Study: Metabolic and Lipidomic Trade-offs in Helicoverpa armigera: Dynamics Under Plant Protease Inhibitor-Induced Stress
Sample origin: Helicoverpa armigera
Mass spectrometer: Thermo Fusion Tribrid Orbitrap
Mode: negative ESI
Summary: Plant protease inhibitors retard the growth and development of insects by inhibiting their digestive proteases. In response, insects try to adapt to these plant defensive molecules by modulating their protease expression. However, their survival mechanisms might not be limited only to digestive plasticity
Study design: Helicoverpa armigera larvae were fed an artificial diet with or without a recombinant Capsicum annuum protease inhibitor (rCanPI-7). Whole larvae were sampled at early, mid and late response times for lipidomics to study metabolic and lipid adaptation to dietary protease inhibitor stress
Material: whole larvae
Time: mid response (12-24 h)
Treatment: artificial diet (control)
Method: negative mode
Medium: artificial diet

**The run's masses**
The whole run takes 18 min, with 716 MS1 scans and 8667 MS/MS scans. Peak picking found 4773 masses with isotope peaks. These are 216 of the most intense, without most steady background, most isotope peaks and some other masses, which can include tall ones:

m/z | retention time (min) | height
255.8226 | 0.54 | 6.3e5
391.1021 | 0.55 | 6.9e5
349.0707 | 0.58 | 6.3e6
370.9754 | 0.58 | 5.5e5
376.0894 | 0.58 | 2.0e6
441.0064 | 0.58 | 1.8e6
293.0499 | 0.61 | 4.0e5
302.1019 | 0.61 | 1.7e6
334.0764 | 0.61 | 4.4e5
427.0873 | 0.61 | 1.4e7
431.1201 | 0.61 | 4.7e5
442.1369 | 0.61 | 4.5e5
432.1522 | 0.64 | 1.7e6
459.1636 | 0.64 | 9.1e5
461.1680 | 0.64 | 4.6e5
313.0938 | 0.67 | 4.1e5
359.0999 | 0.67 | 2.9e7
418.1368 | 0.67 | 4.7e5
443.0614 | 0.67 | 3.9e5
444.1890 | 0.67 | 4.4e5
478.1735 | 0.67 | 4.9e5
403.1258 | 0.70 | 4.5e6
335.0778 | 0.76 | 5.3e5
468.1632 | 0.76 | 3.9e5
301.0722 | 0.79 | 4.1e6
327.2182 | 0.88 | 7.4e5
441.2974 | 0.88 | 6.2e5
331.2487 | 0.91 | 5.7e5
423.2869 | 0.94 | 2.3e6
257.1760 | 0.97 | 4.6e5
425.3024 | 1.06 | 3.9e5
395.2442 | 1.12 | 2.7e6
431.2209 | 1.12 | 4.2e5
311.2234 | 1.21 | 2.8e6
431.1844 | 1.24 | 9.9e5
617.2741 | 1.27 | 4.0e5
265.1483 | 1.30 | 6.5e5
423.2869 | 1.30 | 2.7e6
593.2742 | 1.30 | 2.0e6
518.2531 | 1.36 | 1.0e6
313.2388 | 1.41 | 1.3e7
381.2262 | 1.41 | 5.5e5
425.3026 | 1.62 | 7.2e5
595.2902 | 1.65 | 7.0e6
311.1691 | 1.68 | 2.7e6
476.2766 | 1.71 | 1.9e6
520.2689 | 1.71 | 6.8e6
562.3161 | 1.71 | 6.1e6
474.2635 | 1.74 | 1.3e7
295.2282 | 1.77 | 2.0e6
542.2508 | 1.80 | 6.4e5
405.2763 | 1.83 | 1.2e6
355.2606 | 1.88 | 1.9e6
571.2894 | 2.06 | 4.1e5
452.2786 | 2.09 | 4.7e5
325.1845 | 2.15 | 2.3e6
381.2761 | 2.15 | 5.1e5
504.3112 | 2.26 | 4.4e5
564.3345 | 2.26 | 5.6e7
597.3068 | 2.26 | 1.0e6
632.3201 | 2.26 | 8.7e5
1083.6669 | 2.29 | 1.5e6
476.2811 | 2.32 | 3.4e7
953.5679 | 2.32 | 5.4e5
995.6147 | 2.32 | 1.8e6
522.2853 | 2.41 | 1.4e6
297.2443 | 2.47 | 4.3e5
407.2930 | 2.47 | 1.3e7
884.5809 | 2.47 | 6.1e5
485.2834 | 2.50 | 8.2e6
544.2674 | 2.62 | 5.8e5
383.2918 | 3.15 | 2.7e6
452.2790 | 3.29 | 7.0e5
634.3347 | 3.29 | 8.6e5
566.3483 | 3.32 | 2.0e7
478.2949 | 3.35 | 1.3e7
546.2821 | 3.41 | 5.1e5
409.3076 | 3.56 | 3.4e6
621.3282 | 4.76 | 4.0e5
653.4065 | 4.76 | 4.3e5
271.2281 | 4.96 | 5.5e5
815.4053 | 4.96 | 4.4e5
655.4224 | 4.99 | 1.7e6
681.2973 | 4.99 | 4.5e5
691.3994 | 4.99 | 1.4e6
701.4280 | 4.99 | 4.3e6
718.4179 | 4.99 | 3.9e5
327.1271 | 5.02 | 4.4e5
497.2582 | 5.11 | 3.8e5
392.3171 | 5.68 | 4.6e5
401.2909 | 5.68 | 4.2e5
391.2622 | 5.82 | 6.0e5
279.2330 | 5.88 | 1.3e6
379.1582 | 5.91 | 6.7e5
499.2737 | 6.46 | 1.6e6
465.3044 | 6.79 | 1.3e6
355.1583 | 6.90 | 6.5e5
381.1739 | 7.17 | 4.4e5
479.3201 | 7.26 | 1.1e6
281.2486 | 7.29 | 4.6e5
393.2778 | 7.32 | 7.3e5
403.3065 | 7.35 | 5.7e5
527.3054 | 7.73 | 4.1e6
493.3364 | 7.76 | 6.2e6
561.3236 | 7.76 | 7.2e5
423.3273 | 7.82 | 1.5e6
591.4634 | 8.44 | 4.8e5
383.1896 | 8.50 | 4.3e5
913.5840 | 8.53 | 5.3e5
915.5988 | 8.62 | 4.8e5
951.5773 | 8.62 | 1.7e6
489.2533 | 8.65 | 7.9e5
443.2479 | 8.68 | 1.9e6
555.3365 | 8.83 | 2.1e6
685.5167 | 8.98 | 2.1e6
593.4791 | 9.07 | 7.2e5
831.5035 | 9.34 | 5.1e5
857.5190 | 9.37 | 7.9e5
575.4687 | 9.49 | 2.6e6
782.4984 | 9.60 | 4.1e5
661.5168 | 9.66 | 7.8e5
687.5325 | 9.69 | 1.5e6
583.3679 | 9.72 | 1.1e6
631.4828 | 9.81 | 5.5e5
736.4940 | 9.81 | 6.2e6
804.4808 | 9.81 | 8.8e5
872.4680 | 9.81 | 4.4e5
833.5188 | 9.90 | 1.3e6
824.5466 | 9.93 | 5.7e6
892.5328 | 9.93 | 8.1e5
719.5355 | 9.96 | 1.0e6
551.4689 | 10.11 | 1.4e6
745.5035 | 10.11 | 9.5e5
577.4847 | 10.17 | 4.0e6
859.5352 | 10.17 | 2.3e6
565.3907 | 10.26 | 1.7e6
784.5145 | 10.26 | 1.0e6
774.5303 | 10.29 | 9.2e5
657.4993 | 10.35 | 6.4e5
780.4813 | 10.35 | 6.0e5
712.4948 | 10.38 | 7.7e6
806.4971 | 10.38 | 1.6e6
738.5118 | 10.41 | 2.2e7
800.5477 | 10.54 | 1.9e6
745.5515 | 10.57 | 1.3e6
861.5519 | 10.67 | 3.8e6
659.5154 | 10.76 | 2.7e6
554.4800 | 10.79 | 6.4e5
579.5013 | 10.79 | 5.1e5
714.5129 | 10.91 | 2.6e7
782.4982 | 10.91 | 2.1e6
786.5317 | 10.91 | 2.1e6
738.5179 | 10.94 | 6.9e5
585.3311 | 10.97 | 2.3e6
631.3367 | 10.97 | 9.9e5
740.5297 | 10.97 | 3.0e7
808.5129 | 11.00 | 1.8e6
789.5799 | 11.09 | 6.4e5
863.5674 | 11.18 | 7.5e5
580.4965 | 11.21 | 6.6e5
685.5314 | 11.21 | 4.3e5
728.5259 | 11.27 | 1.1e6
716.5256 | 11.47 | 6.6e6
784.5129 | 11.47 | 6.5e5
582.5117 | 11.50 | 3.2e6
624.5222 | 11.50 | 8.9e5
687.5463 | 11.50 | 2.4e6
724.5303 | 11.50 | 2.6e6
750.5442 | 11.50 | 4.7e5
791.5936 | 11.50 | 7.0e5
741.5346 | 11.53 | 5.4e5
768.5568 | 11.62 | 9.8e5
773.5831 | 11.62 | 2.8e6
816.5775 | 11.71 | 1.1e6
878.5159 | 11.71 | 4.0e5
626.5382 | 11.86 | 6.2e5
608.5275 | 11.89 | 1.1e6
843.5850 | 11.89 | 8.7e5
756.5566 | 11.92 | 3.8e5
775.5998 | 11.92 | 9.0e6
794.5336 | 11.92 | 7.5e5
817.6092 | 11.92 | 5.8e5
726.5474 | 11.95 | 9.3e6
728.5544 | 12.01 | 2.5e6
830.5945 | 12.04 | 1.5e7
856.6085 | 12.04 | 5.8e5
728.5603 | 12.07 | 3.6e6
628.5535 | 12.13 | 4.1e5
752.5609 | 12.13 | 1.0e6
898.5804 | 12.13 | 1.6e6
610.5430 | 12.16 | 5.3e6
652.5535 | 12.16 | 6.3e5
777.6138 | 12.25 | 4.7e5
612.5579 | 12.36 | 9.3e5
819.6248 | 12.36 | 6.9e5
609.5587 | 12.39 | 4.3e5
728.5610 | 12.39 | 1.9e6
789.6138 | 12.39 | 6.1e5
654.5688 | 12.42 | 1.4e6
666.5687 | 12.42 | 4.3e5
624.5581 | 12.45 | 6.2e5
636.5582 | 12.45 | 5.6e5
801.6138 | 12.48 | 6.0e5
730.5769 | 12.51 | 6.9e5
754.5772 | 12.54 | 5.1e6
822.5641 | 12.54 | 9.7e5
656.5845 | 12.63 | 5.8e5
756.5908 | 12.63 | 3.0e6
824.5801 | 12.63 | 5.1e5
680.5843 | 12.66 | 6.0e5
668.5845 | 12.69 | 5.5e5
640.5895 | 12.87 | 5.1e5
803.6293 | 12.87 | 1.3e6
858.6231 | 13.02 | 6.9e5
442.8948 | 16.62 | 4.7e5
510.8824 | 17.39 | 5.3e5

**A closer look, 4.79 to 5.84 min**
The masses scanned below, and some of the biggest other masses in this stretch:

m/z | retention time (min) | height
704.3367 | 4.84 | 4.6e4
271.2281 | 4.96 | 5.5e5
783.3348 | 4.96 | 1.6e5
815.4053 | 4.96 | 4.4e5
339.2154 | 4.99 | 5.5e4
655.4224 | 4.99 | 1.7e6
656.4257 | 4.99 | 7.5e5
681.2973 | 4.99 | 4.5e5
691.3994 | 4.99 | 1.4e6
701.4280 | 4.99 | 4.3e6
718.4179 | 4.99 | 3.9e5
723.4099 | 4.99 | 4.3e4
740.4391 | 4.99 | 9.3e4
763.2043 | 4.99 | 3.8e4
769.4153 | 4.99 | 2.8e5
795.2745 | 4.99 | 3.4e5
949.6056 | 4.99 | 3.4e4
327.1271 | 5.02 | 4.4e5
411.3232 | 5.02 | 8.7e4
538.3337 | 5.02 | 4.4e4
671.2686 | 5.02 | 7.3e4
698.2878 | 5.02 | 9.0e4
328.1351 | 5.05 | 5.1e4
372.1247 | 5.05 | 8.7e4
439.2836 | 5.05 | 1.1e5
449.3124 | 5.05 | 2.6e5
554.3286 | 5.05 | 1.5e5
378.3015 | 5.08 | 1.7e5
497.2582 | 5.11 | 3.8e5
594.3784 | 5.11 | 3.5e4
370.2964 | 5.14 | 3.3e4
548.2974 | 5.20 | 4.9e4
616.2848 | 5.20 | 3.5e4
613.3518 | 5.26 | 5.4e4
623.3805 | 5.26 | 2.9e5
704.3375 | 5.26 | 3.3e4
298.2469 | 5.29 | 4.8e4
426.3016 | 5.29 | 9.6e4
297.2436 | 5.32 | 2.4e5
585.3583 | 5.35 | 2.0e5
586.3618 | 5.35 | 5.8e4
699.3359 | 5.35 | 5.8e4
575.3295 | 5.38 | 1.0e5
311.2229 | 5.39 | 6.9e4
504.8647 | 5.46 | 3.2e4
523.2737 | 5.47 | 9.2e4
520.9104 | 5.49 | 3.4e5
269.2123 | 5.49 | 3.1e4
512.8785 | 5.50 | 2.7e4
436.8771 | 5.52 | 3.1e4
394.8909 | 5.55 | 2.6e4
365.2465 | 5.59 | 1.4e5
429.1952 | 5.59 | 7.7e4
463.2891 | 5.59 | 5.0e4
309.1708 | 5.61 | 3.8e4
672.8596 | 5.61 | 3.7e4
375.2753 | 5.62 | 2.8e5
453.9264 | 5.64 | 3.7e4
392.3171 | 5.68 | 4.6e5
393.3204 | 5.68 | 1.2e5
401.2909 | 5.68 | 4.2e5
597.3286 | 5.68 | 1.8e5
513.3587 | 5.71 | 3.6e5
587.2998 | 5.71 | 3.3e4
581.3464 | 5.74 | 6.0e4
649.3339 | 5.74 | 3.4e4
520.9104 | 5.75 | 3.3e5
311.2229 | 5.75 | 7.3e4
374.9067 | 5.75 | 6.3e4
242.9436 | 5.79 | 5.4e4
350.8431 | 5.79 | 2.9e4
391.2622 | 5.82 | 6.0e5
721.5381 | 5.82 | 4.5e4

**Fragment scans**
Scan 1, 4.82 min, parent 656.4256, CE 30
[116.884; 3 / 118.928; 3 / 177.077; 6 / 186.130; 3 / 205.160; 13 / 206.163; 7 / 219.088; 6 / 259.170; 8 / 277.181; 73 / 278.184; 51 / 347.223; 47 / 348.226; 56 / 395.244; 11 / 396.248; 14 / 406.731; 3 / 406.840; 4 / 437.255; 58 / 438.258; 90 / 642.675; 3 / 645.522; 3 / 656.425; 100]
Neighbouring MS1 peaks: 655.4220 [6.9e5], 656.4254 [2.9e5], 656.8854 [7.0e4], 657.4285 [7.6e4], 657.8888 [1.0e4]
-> The ion is C39H59O8-. What was isolated is the M+1 isotope of that ion.

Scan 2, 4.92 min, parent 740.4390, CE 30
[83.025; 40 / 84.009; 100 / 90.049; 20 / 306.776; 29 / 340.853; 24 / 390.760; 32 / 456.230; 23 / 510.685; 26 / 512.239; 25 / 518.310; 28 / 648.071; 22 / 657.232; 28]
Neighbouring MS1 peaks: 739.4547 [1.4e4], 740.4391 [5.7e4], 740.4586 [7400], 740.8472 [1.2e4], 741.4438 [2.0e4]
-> Formula: undetermined. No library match.

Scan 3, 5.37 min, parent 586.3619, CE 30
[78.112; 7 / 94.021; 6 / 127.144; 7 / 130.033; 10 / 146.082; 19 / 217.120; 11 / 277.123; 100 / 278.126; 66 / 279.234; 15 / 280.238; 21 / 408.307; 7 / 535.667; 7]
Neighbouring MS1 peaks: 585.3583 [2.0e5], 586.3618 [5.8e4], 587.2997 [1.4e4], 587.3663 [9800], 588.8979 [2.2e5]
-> Formula: undetermined. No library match.

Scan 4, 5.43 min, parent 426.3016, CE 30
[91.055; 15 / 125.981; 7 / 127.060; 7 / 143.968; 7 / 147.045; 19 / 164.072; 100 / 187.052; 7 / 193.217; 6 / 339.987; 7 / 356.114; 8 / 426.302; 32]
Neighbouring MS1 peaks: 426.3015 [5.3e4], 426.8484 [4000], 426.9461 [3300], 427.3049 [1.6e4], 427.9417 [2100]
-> Tentatively the lipid FA 18:2 amide of phenylalanine (C27H41NO3, [M-H]-). A better scan would help confirm this. Confidence 0.55.
Assigned peaks: 91.055: C7H7-; 147.045: C9H7O2-; 164.072: C9H10NO2-; 426.302: precursor

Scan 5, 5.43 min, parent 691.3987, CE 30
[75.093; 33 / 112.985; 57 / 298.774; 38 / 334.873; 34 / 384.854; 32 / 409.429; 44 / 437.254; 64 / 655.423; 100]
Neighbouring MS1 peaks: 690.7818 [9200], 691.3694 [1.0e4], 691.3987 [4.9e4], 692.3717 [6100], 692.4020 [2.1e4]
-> The ion is C39H60ClO8-. Another ion of the same compound would help confirm this.

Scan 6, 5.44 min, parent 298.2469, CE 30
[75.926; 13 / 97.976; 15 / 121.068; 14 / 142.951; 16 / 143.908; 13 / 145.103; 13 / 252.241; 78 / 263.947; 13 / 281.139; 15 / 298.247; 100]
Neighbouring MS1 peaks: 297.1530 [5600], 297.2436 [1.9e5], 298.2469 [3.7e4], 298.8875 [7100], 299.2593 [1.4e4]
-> The ion is C18H33O3-. What was isolated is the M+1 isotope of that ion.

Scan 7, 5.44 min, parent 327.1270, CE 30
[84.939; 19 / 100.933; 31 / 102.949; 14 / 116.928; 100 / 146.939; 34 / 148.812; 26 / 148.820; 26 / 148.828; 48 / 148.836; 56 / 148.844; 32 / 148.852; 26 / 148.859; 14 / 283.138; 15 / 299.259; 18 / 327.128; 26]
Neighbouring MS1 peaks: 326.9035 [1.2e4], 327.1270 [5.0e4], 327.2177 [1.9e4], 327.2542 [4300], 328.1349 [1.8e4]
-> Reads as iron adduct ion (FeC15H27O4-). A better scan would help confirm this. Confidence 0.75.

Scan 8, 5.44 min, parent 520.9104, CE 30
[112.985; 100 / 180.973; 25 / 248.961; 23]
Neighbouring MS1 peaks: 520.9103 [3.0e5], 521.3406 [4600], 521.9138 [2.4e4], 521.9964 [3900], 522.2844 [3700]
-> Reads as inorganic or metal-containing ion. Confidence 0.80.

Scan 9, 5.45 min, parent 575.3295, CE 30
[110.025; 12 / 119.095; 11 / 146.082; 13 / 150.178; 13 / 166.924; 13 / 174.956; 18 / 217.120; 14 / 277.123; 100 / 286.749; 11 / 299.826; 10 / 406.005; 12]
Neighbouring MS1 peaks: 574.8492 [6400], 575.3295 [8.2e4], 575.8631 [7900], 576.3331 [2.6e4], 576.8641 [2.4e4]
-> C29H52ClN2O5S-; most likely C29H52N2O5S as [M+Cl]-. No structure assigned. A better scan would help confirm this. Confidence 0.71.
Structure candidates for C29H52N2O5S [M+Cl]-, most likely first: 14% CCCCCC=CCC=CCCCCCCCC(=O)SCCNC(=O)CCNC(=O)C(O)C(C)(C)CO (in silico); 86% none of these
Assigned peaks: 110.025: C5H4NO2-; 146.082: C6H12NO3-; 174.956: C4ClN2O4-; 217.120: C9H17N2O4-

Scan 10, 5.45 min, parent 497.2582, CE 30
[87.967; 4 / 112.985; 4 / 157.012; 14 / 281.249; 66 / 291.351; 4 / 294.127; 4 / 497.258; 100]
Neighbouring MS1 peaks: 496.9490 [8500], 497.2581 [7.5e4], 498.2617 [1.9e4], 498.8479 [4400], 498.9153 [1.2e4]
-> C26H41O7S-; most likely C26H42O7S as [M-H]-. No structure assigned. A better scan would help confirm this. Confidence 0.82.
Assigned peaks: 281.249: C18H33O2-; 497.258: precursor

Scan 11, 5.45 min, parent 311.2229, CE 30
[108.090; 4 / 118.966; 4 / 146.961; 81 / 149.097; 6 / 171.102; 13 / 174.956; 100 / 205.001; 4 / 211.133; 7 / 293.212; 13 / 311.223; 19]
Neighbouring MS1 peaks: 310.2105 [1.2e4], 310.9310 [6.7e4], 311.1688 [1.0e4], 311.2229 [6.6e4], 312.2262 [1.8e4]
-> Best ion formula, uncertain: C18H31O4-. Much of the strong signal is not assigned to this ion. The spectrum may be mixed.

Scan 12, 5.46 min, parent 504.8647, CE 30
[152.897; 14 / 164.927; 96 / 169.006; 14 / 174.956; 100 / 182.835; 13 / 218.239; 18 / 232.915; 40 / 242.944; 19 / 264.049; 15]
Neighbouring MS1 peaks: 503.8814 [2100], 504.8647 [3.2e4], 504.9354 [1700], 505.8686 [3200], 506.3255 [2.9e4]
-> Reads as inorganic or metal-containing ion. Confidence 0.80.

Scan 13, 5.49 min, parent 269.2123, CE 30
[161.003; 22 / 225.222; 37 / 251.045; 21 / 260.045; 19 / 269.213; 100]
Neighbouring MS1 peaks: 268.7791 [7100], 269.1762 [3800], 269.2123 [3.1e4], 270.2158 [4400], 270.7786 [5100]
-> The ion is C16H29O3-.

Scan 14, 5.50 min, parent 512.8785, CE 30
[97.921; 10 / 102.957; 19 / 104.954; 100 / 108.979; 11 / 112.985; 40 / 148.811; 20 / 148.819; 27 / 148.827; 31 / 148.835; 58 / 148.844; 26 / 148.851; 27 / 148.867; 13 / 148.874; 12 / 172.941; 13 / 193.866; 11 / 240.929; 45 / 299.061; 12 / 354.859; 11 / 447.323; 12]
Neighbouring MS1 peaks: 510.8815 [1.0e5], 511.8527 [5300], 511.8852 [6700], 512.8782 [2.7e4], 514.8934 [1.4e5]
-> Reads as inorganic or metal-containing ion. Confidence 0.80.

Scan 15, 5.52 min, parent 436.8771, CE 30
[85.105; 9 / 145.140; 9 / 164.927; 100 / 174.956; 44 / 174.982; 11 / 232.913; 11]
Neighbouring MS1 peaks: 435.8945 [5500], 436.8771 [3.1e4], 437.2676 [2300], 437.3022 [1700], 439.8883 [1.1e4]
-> Reads as inorganic or metal-containing ion. Confidence 0.80.

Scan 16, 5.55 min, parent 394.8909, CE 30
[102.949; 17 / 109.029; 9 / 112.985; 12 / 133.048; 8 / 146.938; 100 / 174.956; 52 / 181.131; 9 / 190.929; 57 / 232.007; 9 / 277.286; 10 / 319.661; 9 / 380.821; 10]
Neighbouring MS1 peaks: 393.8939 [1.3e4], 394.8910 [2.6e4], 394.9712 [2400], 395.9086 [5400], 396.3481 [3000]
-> Reads as inorganic or metal-containing ion. Confidence 0.80.

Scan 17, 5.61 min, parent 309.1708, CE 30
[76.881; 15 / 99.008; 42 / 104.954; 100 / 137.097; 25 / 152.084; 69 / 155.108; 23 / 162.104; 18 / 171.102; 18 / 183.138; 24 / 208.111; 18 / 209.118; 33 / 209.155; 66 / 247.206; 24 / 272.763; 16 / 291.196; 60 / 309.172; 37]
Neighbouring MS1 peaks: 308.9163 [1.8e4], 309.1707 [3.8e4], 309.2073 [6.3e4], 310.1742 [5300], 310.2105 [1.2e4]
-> Best ion formula, uncertain: C17H25O5-. The call may need more than this one scan. Confidence 0.74. The spectrum may be mixed.
Assigned peaks: 99.008: C4H3O3-; 137.097: C9H13O- (loss of C8H12O4); 152.084: C9H12O2-•; 155.108: C9H15O2- (loss of C8H10O3); 162.104: C11H14O-•; 171.102: C9H15O3- (loss of C8H10O2); 183.138: C11H19O2- (loss of C6H6O3); 208.111: C12H16O3-•; 209.118: C12H17O3- (loss of C5H8O2); 209.155: C13H21O2- (loss of C4H4O3); 309.172: precursor

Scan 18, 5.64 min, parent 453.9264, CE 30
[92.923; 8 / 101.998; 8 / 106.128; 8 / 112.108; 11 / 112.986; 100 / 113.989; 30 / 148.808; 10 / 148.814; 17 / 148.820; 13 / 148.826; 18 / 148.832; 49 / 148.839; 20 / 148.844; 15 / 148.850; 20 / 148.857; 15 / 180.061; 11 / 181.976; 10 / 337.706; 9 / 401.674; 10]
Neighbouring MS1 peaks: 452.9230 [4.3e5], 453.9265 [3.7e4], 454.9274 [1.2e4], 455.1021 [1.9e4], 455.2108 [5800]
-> Reads as inorganic or metal-containing ion. Confidence 0.80.

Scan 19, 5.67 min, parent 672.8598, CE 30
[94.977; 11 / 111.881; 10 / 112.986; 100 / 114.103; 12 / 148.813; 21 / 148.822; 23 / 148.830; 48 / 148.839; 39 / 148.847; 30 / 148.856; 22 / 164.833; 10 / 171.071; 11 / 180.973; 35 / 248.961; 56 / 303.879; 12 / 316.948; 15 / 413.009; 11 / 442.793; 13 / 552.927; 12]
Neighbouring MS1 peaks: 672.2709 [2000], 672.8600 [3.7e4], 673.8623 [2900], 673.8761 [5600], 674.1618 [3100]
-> Reads as inorganic or metal-containing ion. Confidence 0.80.

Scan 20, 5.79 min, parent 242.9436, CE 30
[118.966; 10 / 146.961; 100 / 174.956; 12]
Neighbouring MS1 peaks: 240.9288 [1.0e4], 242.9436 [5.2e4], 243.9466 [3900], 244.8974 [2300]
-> Reads as inorganic or metal-containing ion. A better scan would help confirm this. Confidence 0.78.

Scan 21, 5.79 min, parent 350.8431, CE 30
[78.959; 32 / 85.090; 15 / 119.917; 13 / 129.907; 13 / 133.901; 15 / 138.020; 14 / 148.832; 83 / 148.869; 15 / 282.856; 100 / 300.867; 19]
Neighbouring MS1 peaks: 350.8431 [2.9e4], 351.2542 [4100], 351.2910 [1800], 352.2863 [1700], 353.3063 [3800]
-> Reads as inorganic or metal-containing ion. Confidence 0.65.

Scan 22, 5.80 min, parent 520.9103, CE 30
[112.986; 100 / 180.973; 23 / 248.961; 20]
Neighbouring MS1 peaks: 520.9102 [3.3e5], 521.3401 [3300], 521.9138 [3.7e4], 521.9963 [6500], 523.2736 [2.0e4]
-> Reads as inorganic or metal-containing ion. Confidence 0.80.

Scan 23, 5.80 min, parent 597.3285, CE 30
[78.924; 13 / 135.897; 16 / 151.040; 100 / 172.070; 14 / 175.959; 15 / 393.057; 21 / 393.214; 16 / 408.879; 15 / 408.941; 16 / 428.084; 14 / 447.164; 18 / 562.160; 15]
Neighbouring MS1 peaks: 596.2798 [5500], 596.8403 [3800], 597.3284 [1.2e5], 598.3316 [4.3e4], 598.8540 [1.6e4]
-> Best ion formula, uncertain: C31H49O11-. A better scan would help confirm this.

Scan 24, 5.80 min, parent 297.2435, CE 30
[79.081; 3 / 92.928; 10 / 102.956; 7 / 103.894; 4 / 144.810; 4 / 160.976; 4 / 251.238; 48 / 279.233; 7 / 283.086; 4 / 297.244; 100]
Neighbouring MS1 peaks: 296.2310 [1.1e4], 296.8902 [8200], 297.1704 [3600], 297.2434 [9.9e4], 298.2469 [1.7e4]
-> The ion is C18H33O3-. A better scan would help confirm this. Confidence 0.96.
Assigned peaks: 251.238: C17H31O- (loss of CH2O2); 279.233: C18H31O2- (loss of H2O); 297.244: precursor

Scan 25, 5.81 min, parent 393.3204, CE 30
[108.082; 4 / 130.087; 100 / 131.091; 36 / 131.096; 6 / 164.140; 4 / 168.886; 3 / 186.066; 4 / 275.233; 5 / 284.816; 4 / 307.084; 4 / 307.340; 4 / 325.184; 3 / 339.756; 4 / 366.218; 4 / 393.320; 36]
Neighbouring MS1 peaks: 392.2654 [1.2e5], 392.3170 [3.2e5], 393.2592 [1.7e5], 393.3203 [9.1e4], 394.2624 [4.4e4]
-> Probably FA 18:2 amide of leucine, C24H43NO3, as [M-H]-. What was isolated is the M+1 isotope of that ion. Confidence 0.73. The spectrum may be mixed.

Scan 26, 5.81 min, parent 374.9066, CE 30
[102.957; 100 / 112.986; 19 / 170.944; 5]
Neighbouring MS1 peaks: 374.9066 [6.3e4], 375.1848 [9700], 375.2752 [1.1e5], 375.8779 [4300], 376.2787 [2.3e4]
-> Reads as salt cluster ion (C5H5O10ClNa5-). Confidence 0.97. The spectrum may be mixed.

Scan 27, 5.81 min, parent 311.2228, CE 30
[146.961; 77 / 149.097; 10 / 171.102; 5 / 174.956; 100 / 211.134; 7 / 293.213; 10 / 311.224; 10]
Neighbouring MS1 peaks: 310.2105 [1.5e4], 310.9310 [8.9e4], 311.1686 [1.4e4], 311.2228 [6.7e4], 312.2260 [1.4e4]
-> Best ion formula, uncertain: C18H31O4-. Much of the strong signal is not assigned to this ion. The spectrum may be mixed.

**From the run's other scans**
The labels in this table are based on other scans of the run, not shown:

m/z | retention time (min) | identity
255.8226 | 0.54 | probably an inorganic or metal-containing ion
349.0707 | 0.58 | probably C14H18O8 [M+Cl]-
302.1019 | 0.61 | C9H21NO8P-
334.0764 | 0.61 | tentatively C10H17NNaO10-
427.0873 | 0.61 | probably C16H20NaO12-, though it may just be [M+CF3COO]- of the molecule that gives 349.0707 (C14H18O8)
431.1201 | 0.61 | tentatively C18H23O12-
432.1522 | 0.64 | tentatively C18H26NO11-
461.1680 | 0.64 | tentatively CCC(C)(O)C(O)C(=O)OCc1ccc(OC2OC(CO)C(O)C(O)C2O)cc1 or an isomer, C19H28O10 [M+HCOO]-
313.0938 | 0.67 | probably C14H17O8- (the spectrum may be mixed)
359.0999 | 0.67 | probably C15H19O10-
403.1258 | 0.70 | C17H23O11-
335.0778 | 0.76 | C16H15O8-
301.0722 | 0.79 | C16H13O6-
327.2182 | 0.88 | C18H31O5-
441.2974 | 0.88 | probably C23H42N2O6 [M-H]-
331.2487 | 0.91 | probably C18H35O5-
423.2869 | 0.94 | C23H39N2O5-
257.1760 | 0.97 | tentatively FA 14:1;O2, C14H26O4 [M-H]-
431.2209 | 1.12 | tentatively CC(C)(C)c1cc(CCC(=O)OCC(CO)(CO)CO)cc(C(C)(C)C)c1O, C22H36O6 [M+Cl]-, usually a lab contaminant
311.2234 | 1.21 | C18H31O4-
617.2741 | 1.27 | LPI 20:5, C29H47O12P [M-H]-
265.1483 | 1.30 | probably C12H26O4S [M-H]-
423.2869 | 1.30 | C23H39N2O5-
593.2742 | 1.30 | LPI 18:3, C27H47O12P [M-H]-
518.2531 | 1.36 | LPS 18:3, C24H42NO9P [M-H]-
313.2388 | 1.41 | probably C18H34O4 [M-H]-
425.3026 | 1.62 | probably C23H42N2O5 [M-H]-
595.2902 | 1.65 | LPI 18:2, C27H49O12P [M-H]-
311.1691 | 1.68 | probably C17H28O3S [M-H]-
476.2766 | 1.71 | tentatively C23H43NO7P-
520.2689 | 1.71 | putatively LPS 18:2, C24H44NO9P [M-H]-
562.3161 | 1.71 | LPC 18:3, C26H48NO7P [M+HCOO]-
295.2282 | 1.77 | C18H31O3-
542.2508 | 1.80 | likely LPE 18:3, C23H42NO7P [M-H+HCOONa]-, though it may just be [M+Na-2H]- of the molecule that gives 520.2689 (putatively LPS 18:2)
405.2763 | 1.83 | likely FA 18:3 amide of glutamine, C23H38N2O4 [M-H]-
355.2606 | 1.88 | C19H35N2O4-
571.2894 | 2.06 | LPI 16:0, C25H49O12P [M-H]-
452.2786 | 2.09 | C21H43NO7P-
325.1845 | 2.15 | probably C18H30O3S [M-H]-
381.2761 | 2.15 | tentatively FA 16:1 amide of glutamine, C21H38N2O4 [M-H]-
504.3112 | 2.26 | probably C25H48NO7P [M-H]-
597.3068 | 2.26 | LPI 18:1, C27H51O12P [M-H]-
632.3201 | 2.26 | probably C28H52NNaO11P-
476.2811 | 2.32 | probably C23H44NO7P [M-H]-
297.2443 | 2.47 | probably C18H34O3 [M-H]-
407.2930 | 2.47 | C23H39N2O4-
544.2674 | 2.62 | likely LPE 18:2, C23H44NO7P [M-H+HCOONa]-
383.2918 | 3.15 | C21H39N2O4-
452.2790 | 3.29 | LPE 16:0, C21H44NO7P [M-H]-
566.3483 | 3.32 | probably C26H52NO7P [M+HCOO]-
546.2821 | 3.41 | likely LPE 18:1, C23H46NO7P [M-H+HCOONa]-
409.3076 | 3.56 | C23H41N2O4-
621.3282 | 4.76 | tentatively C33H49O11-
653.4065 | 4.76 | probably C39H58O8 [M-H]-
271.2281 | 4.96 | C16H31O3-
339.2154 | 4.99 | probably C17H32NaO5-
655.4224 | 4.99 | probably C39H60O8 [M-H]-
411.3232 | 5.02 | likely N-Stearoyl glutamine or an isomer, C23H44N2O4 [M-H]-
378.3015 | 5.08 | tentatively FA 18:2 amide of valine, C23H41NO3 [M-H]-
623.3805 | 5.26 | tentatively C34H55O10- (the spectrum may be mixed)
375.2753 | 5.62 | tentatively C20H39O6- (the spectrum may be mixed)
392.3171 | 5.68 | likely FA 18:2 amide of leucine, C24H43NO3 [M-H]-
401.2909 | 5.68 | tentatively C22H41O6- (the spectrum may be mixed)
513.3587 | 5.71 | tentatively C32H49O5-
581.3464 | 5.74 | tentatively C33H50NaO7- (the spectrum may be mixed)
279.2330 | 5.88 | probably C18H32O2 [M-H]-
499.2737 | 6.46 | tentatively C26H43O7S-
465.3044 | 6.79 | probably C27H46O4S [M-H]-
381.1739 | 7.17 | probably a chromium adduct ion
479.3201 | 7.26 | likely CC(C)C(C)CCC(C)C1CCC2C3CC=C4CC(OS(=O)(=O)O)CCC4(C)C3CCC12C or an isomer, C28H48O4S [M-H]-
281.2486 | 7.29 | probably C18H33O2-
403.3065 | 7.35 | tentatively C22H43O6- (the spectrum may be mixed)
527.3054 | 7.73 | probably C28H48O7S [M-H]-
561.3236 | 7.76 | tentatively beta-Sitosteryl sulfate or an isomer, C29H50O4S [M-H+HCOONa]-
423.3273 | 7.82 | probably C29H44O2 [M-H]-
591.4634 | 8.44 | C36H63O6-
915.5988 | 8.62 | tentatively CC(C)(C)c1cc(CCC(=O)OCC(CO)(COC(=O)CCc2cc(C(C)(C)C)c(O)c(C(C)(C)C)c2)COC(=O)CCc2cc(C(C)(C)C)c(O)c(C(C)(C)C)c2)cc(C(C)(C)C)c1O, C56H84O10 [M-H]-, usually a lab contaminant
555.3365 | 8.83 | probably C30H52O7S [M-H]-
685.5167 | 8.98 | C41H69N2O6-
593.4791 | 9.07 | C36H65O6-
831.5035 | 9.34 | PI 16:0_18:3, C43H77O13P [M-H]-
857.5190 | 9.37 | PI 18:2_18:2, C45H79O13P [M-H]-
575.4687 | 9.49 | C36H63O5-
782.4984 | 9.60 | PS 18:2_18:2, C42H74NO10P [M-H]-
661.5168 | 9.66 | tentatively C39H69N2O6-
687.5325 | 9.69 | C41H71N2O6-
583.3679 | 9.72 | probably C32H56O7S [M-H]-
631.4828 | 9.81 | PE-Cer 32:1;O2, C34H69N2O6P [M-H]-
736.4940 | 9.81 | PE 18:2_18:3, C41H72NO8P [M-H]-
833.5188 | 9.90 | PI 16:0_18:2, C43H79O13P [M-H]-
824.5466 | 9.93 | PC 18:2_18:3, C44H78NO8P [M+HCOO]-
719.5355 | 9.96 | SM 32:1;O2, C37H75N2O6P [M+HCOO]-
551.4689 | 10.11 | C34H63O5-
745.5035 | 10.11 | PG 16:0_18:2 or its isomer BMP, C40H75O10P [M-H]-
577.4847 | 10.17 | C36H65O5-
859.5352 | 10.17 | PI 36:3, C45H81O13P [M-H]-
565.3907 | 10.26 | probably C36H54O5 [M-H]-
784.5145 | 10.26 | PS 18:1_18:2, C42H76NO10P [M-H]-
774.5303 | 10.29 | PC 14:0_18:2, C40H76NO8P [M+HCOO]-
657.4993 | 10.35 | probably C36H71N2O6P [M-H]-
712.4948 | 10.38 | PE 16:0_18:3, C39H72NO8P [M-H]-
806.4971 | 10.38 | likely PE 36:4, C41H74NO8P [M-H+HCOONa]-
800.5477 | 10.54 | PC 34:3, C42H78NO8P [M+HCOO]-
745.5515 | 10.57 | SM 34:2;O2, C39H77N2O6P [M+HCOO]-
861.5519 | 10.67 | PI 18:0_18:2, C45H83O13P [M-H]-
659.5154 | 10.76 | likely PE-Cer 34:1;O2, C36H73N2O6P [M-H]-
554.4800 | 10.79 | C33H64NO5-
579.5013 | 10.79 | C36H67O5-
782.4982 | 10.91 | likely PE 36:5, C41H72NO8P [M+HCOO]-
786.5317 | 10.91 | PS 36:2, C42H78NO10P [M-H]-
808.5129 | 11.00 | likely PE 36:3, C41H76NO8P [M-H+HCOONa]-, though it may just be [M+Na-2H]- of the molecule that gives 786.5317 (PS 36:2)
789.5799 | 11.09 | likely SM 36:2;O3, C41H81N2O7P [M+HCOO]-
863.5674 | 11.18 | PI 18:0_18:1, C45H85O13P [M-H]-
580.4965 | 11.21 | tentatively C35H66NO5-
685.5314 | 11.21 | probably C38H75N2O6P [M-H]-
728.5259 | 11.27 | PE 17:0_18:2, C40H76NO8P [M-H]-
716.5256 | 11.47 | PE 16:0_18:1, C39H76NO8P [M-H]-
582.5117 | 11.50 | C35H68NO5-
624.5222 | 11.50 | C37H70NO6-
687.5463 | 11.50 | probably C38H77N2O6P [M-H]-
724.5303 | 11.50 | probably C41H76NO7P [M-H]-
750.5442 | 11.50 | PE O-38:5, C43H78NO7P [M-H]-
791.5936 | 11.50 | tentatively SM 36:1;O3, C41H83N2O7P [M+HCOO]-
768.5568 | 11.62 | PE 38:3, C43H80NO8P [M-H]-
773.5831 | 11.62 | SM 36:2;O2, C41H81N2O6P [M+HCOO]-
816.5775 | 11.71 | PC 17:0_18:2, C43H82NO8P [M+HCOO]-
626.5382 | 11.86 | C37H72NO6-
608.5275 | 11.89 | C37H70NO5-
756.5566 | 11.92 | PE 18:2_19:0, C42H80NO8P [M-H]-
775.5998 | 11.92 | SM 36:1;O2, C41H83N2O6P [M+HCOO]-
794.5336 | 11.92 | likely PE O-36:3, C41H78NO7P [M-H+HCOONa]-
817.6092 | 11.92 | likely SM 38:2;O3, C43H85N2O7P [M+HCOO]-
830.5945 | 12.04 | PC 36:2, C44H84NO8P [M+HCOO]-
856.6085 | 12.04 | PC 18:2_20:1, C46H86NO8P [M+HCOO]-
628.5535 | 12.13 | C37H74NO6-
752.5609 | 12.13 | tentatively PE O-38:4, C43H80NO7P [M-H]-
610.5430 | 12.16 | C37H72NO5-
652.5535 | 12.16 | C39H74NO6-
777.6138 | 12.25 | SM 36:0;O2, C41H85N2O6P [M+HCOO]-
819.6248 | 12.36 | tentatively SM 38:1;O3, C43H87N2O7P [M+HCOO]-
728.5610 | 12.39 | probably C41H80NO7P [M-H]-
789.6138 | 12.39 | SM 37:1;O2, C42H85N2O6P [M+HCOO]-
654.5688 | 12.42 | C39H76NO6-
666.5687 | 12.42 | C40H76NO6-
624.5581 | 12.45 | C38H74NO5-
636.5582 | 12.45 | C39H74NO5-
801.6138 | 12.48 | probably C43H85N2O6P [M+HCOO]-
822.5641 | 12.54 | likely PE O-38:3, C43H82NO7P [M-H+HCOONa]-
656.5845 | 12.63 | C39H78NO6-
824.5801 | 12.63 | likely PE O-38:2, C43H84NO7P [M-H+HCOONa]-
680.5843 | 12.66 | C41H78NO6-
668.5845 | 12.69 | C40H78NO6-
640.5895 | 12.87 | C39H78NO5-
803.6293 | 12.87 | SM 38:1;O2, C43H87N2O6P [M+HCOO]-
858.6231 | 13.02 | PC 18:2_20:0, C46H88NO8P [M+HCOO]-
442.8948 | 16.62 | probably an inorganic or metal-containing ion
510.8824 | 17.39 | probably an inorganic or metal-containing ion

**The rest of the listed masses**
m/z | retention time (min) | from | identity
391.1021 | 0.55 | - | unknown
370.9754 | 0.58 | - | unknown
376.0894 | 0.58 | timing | probably [M+NO3]- of the molecule that gives 349.0707 (C14H18O8)
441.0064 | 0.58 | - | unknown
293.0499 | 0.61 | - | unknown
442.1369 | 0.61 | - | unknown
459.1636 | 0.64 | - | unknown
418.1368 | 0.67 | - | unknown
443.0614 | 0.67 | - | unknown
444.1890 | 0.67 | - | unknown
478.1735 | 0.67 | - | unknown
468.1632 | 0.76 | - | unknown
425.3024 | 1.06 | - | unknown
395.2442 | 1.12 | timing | probably [M-H]- of the molecule that gives 431.2209 (C22H36O6), usually a lab contaminant
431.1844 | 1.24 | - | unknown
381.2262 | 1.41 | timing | probably [M-H+HCOONa]- of the molecule that gives 313.2388 (C18H34O4)
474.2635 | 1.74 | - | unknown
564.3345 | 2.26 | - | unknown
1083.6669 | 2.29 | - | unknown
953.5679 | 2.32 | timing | probably [2M-H]- of the molecule that gives 476.2811 (C23H44NO7P)
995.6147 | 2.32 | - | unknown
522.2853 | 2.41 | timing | probably [M+HCOO]- of the molecule that gives 476.2811 (C23H44NO7P)
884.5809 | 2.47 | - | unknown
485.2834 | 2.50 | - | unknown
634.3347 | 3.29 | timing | probably [M+HCOO+HCOONa]- of the molecule that gives 566.3483 (C26H52NO7P)
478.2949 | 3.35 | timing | probably [M-H]- of the molecule that gives 546.2821 (likely LPE 18:1)
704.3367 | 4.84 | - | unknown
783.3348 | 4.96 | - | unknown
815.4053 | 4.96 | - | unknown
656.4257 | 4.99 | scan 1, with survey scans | probably an isotope peak of 655.4224
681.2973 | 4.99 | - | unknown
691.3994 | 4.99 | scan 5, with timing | probably [M+Cl]- of the molecule that gives 655.4224 (C39H60O8)
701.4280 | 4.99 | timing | probably [M+HCOO]- of the molecule that gives 655.4224 (C39H60O8)
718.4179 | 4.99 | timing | probably [M+NO3]- of the molecule that gives 655.4224 (C39H60O8)
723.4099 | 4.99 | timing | probably [M-H+HCOONa]- of the molecule that gives 655.4224 (C39H60O8)
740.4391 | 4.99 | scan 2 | unknown
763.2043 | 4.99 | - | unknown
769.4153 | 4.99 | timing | probably [M+CF3COO]- of the molecule that gives 655.4224 (C39H60O8)
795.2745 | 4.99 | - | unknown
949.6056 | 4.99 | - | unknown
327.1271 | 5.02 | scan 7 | probably an iron adduct ion
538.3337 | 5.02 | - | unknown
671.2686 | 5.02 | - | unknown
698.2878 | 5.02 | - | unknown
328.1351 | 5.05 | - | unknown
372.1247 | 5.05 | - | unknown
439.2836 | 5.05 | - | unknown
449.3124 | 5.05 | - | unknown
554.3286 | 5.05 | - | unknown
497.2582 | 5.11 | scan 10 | probably C26H42O7S [M-H]-
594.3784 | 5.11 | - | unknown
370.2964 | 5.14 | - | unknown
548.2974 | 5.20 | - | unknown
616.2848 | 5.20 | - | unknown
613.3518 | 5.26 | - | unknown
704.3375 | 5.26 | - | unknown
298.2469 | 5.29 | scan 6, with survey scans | probably an isotope peak of 297.2436
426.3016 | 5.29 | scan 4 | tentatively FA 18:2 amide of phenylalanine, C27H41NO3 [M-H]-
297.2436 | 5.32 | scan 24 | probably C18H33O3-
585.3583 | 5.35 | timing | probably [M+HCOO]- of the molecule that gives 575.3295 (C29H52N2O5S)
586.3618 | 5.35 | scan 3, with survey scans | probably an isotope peak of 585.3583
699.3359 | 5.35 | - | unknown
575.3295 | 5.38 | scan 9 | probably C29H52N2O5S [M+Cl]-
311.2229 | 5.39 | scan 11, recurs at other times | tentatively C18H31O4- (the spectrum may be mixed) (perhaps background, or a peak's tail)
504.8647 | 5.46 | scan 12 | probably an inorganic or metal-containing ion
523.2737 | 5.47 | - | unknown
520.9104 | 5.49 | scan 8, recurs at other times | probably an inorganic or metal-containing ion (perhaps background, or a peak's tail)
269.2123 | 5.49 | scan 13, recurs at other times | probably C16H29O3- (perhaps background, or a peak's tail)
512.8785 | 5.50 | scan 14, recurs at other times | probably an inorganic or metal-containing ion (perhaps background, or a peak's tail)
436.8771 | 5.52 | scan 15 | probably an inorganic or metal-containing ion
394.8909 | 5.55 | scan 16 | probably an inorganic or metal-containing ion
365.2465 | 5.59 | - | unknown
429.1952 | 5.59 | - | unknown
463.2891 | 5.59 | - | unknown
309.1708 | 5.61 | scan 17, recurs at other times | tentatively C17H25O5- (the spectrum may be mixed) (perhaps background, or a peak's tail)
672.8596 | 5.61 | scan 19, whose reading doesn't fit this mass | unknown
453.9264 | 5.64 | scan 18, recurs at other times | probably an inorganic or metal-containing ion (perhaps background, or a peak's tail)
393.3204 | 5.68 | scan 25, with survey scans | probably an isotope peak of 392.3171
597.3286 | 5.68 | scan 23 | tentatively C31H49O11-
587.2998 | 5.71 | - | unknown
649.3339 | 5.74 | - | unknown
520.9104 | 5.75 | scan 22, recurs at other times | probably an inorganic or metal-containing ion (perhaps background, or a peak's tail)
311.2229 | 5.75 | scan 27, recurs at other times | tentatively C18H31O4- (the spectrum may be mixed) (perhaps background, or a peak's tail)
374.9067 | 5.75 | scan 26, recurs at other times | probably a salt cluster ion (perhaps background, or a peak's tail)
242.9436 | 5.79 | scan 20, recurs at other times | probably an inorganic or metal-containing ion (perhaps background, or a peak's tail)
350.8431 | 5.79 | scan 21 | probably an inorganic or metal-containing ion
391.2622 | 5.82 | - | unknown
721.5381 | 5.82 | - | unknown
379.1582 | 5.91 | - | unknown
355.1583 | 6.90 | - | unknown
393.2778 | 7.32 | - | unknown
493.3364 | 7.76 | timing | probably [M-H]- of the molecule that gives 561.3236 (tentatively beta-Sitosteryl sulfate or an isomer)
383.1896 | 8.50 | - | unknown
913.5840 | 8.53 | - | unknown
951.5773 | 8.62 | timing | probably [M+Cl]- of the molecule that gives 915.5988 (C56H84O10), usually a lab contaminant
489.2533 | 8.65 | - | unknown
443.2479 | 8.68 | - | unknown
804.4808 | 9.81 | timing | probably [M-H+HCOONa]- of the molecule that gives 736.4940 (PE 18:2_18:3)
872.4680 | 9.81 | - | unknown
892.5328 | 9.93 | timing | probably [M+HCOO+HCOONa]- of the molecule that gives 824.5466 (PC 18:2_18:3)
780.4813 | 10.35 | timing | probably [M-H+HCOONa]- of the molecule that gives 712.4948 (PE 16:0_18:3)
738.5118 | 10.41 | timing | probably [M-H]- of the molecule that gives 806.4971 (likely PE 36:4)
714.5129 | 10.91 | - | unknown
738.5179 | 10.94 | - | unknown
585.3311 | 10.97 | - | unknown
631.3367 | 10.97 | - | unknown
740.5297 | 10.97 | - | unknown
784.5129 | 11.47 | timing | probably [M-H+HCOONa]- of the molecule that gives 716.5256 (PE 16:0_18:1)
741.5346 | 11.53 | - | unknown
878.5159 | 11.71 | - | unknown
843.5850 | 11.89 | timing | probably [M+HCOO+HCOONa]- of the molecule that gives 775.5998 (SM 36:1;O2)
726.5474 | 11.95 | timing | probably [M-H]- of the molecule that gives 794.5336 (likely PE O-36:3)
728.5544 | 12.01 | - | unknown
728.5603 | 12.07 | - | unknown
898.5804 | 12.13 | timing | probably [M+HCOO+HCOONa]- of the molecule that gives 830.5945 (PC 36:2)
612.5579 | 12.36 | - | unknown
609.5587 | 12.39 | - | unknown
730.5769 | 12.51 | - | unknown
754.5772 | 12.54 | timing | probably [M-H]- of the molecule that gives 822.5641 (likely PE O-38:3)
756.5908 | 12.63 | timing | probably [M-H]- of the molecule that gives 824.5801 (likely PE O-38:2)

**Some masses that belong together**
- At 0.58 min, 2 masses probably come from one molecule, C14H18O8: 349.0707 [M+Cl]- and 376.0894 [M+NO3]-.
- At 1.12 min, 2 masses probably come from one molecule, tentatively CC(C)(C)c1cc(CCC(=O)OCC(CO)(CO)CO)cc(C(C)(C)C)c1O (C22H36O6), usually a lab contaminant: 431.2209 [M+Cl]- and 395.2442 [M-H]-.
- At 1.41 min, 2 masses probably come from one molecule, C18H34O4: 313.2388 [M-H]- and 381.2262 [M-H+HCOONa]-.
- At 2.32 min, 3 masses probably come from one molecule, C23H44NO7P: 476.2811 [M-H]-, 522.2853 [M+HCOO]- and 953.5679 [2M-H]-.
- At 3.32 min, 2 masses probably come from one molecule, C26H52NO7P: 566.3483 [M+HCOO]- and 634.3347 [M+HCOO+HCOONa]-.
- At 3.41 min, 2 masses probably come from one molecule, likely LPE 18:1 (C23H46NO7P): 546.2821 [M-H+HCOONa]- and 478.2949 [M-H]-.
- At 4.99 min, 6 masses probably come from one molecule, C39H60O8: 655.4224 [M-H]-, 701.4280 [M+HCOO]-, 691.3994 [M+Cl]-, 718.4179 [M+NO3]-, 723.4099 [M-H+HCOONa]- and 769.4153 [M+CF3COO]-.
- At 5.38 min, 2 masses probably come from one molecule, C29H52N2O5S: 575.3295 [M+Cl]- and 585.3583 [M+HCOO]-.
- At 7.76 min, 2 masses probably come from one molecule, tentatively beta-Sitosteryl sulfate or an isomer (C29H50O4S): 561.3236 [M-H+HCOONa]- and 493.3364 [M-H]-.
- At 8.62 min, 2 masses probably come from one molecule, tentatively CC(C)(C)c1cc(CCC(=O)OCC(CO)(COC(=O)CCc2cc(C(C)(C)C)c(O)c(C(C)(C)C)c2)COC(=O)CCc2cc(C(C)(C)C)c(O)c(C(C)(C)C)c2)cc(C(C)(C)C)c1O (C56H84O10), usually a lab contaminant: 915.5988 [M-H]- and 951.5773 [M+Cl]-.
- At 9.81 min, 2 masses probably come from one molecule, PE 18:2_18:3 (C41H72NO8P): 736.4940 [M-H]- and 804.4808 [M-H+HCOONa]-.
- At 9.93 min, 2 masses probably come from one molecule, PC 18:2_18:3 (C44H78NO8P): 824.5466 [M+HCOO]- and 892.5328 [M+HCOO+HCOONa]-.
- At 10.38 min, 2 masses probably come from one molecule, PE 16:0_18:3 (C39H72NO8P): 712.4948 [M-H]- and 780.4813 [M-H+HCOONa]-.
- At 10.38 min, 2 masses probably come from one molecule, likely PE 36:4 (C41H74NO8P): 806.4971 [M-H+HCOONa]- and 738.5118 [M-H]-.
- At 11.47 min, 2 masses probably come from one molecule, PE 16:0_18:1 (C39H76NO8P): 716.5256 [M-H]- and 784.5129 [M-H+HCOONa]-.
- At 11.92 min, 2 masses probably come from one molecule, SM 36:1;O2 (C41H83N2O6P): 775.5998 [M+HCOO]- and 843.5850 [M+HCOO+HCOONa]-.
- At 11.92 min, 2 masses probably come from one molecule, likely PE O-36:3 (C41H78NO7P): 794.5336 [M-H+HCOONa]- and 726.5474 [M-H]-.
- At 12.04 min, 2 masses probably come from one molecule, PC 36:2 (C44H84NO8P): 830.5945 [M+HCOO]- and 898.5804 [M+HCOO+HCOONa]-.
- At 12.54 min, 2 masses probably come from one molecule, likely PE O-38:3 (C43H82NO7P): 822.5641 [M-H+HCOONa]- and 754.5772 [M-H]-.
- At 12.63 min, 2 masses probably come from one molecule, likely PE O-38:2 (C43H84NO7P): 824.5801 [M-H+HCOONa]- and 756.5908 [M-H]-.